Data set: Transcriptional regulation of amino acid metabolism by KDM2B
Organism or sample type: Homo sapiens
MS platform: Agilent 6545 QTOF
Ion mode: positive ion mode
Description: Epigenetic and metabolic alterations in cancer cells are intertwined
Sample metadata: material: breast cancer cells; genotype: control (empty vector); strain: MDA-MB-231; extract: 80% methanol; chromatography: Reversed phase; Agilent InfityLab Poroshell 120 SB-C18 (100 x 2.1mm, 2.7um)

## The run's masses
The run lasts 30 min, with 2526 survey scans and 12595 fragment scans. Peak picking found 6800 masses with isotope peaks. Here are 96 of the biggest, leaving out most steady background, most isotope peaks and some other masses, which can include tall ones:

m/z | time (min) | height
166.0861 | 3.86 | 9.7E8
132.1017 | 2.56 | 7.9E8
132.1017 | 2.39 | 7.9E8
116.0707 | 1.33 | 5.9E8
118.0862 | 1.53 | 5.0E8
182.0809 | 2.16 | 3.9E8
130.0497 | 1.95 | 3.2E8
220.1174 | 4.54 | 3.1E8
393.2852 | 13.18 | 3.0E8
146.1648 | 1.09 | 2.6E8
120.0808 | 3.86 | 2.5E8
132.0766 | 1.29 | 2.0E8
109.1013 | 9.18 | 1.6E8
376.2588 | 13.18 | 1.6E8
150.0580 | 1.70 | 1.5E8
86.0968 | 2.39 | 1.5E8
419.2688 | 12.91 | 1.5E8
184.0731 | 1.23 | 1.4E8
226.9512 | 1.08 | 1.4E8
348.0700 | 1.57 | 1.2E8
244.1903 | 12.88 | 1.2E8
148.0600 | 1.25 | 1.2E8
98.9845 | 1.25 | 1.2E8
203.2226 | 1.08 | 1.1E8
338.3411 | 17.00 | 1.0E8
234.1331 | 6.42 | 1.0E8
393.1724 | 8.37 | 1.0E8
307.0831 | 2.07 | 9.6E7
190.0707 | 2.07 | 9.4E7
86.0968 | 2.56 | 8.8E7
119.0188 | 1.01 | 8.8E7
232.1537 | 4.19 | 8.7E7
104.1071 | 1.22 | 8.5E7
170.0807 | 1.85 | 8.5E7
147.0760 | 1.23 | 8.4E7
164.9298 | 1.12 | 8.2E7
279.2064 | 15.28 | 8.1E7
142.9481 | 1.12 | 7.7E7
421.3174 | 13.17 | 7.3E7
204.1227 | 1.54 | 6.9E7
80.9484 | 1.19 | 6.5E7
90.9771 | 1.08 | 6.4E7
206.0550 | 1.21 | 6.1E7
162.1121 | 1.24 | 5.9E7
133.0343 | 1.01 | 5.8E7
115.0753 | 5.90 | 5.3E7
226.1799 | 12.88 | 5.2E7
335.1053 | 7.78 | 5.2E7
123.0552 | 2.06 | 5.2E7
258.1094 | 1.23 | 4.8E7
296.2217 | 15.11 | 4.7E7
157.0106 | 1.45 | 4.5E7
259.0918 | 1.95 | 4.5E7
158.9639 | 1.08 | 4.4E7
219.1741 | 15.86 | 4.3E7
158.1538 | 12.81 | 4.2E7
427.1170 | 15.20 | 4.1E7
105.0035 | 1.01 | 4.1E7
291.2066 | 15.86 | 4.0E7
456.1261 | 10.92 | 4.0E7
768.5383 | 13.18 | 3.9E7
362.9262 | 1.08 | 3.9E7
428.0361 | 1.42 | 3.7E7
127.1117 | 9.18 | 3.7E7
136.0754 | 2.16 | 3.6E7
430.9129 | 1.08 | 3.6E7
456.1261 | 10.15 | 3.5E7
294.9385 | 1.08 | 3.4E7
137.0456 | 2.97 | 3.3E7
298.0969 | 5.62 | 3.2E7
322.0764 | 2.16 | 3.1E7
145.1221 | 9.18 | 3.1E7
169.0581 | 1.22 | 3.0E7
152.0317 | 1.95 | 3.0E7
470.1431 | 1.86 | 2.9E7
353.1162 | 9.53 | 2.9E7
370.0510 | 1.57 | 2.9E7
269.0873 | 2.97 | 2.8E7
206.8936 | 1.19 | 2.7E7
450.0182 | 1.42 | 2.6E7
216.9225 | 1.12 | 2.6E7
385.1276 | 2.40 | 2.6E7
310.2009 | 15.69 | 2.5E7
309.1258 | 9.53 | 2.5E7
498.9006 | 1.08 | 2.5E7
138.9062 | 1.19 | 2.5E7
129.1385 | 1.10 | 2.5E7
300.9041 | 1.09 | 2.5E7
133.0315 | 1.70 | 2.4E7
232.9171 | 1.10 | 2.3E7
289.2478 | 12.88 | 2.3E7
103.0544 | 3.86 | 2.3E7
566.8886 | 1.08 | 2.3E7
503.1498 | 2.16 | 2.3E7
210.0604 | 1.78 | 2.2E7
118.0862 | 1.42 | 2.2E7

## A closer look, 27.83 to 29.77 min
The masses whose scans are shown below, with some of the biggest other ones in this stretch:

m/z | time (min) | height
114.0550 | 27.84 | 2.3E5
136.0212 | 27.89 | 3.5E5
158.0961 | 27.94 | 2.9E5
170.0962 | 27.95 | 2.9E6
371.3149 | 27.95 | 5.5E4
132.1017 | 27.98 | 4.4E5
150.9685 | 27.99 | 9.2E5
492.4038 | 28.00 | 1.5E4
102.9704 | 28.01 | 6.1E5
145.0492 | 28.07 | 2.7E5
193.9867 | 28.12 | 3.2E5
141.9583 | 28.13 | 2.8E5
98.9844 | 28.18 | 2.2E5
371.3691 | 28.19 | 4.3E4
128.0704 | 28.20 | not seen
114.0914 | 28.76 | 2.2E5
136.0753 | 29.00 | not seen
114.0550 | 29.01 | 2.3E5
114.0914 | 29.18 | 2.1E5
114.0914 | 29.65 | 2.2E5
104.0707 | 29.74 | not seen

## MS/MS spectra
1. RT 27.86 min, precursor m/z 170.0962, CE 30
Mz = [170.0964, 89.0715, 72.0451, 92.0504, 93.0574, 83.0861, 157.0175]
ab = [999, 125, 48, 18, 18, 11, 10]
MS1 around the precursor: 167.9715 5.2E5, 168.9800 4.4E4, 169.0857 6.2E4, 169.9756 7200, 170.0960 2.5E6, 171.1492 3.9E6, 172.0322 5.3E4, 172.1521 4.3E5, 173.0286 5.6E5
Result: Composition C12H12N+; not identified further.

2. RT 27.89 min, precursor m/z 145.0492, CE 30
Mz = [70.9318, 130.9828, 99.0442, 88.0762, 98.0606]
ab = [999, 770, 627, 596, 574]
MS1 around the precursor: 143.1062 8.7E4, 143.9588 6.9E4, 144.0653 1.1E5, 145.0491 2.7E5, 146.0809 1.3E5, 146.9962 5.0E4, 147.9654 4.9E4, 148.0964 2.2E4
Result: Composition C6H9O4+; not identified further. Some main peaks are unassigned, so the spectrum may be mixed.

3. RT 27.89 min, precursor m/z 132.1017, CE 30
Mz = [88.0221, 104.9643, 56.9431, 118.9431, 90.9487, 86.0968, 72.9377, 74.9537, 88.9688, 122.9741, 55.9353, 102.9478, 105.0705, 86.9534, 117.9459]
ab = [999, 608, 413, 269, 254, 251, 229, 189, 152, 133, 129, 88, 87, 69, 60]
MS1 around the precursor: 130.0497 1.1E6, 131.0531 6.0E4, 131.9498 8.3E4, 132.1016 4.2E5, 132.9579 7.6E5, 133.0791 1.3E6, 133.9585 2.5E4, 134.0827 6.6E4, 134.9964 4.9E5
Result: Composition C6H14NO2+; not identified further. Some main peaks are unassigned, so the spectrum may be mixed.

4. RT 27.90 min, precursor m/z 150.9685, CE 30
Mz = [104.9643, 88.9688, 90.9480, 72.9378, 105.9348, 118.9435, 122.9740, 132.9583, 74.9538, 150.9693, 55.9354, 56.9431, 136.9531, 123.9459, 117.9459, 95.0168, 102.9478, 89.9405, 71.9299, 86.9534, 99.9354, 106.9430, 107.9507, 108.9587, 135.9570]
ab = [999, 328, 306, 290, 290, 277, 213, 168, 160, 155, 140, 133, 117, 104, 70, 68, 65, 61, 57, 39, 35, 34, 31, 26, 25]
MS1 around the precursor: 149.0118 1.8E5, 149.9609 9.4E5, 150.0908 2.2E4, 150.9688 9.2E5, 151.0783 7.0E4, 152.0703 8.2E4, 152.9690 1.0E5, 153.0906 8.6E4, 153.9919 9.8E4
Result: Reads as inorganic or metal-containing ion. Estimated probability 0.80.

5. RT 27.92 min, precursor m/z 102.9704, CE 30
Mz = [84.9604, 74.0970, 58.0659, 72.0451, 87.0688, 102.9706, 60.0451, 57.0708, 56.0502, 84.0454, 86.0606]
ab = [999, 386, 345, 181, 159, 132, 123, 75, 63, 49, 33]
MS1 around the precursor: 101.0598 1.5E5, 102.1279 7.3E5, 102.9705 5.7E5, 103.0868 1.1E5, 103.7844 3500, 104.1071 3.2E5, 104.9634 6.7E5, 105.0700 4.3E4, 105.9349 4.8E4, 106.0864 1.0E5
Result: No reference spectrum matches. No confident formula. Precursor loses H2O to 84.9604.

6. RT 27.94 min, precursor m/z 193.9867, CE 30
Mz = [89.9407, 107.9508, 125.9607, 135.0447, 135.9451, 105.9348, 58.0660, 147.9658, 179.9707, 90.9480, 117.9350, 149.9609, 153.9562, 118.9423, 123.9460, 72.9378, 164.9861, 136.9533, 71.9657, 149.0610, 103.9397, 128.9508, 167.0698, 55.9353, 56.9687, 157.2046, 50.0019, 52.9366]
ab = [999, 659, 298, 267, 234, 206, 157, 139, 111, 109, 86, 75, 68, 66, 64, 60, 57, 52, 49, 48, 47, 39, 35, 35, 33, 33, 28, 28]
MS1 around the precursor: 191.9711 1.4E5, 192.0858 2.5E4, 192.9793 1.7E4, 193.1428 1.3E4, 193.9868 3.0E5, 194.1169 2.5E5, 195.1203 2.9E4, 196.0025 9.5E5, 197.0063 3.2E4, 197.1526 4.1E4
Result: Reads as inorganic or metal-containing ion. Estimated probability 0.80.

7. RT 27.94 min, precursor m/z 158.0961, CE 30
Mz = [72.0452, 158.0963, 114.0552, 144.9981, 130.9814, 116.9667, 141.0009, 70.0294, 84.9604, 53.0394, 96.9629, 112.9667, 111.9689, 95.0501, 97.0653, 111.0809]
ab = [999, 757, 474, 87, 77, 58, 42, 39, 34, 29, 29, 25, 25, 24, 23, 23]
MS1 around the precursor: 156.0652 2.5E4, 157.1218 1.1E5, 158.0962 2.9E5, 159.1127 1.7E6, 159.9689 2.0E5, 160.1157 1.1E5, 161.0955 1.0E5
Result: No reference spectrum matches. No confident formula.

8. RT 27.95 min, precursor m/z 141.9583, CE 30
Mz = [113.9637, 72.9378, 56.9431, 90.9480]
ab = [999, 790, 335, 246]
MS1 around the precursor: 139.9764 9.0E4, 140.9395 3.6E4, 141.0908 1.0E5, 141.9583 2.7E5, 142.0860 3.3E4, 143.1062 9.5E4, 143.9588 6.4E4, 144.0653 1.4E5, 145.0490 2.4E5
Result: Reads as inorganic or metal-containing ion. Estimated probability 0.80.

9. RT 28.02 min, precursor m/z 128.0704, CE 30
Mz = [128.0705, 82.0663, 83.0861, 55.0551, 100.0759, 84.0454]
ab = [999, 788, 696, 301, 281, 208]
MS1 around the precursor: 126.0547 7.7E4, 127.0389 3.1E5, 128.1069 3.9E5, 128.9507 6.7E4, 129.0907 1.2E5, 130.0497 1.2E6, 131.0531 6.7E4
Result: Ion C6H10NO2+, likely [M+H]+ of C6H9NO2; structure open. Estimated probability 0.75.
Possible structures (probability): 6-amino-2-oxohexanoic acid, NCCCCC(=O)C(=O)O as [M+H-H2O]+ (14%); 2,3,4,5-tetrahydropyridine-2-carboxylic acid, O=C(O)C1CCCC=N1 as [M+H]+ (9%); 4-Methylene-proline, C=C1CNC(C(=O)O)C1 as [M+H]+ (8%); other (69%)
Assigned peaks: m/z 55.0551 C4H7+ loss of C2H3NO2; m/z 82.0663 C5H8N+ loss of CH2O2; m/z 84.0454 C4H6NO+ loss of C2H4O; m/z 100.0759 C5H10NO+ loss of CO; m/z 128.0705 precursor

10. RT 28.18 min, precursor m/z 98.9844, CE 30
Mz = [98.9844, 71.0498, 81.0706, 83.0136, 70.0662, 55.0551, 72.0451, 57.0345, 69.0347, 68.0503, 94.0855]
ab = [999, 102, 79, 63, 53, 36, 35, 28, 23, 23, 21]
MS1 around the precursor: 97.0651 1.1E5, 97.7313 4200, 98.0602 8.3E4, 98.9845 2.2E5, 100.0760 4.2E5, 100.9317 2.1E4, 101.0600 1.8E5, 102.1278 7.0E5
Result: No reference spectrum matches. No confident formula.

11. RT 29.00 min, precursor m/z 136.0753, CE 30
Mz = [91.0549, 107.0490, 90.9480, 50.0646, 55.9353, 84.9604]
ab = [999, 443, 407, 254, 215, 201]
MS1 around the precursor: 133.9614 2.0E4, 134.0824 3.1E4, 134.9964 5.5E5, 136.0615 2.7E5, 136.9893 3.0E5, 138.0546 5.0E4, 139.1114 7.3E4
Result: Composition C8H10NO+; not identified further. Estimated probability 1.00.
Assigned peaks: m/z 91.0549 C7H7+ loss of CH3NO; m/z 107.0490 C7H7O+ loss of CH3N

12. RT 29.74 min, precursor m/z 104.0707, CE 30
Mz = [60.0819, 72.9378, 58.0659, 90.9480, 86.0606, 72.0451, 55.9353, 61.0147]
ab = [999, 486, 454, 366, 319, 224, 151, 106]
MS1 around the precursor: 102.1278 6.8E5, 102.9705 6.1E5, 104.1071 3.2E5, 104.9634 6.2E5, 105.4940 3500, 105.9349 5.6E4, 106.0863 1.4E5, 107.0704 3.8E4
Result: Ion formula probably C4H10NO2+. This ion alone may not settle the call. Estimated probability 0.88.
Assigned peaks: m/z 58.0659 C3H8N+ loss of CH2O2; m/z 60.0819 C3H10N+ loss of CO2; m/z 72.0451 C3H6NO+ loss of CH4O; m/z 86.0606 C4H8NO+ loss of H2O

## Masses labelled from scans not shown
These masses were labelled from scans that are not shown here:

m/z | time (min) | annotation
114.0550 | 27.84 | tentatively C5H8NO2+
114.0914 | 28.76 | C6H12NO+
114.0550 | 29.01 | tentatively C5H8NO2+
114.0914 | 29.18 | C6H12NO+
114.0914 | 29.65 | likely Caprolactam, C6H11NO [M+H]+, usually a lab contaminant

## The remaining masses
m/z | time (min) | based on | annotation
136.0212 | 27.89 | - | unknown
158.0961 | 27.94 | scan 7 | unknown
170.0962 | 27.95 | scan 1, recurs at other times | probably C12H12N+ (perhaps background, or a peak's tail)
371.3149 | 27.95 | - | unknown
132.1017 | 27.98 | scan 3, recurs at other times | probably C6H14NO2+ (the spectrum may be mixed) (perhaps background, or a peak's tail)
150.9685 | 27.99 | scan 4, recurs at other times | probably an inorganic or metal-containing ion (perhaps background, or a peak's tail)
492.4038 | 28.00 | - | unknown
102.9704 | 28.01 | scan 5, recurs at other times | unknown (perhaps background, or a peak's tail)
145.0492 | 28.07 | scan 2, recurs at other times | probably C6H9O4+ (the spectrum may be mixed) (perhaps background, or a peak's tail)
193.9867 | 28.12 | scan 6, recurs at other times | probably an inorganic or metal-containing ion (perhaps background, or a peak's tail)
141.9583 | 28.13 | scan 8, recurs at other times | probably an inorganic or metal-containing ion (perhaps background, or a peak's tail)
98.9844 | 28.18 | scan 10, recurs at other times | unknown (perhaps background, or a peak's tail)
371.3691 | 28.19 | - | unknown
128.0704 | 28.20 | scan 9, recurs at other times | probably C6H9NO2 [M+H]+ (not in the survey scan, so doubtful) (perhaps background, or a peak's tail)
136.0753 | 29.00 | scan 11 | C8H10NO+ (not in the survey scan, so doubtful)
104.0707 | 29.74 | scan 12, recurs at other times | tentatively C4H10NO2+ (not in the survey scan, so doubtful) (perhaps background, or a peak's tail)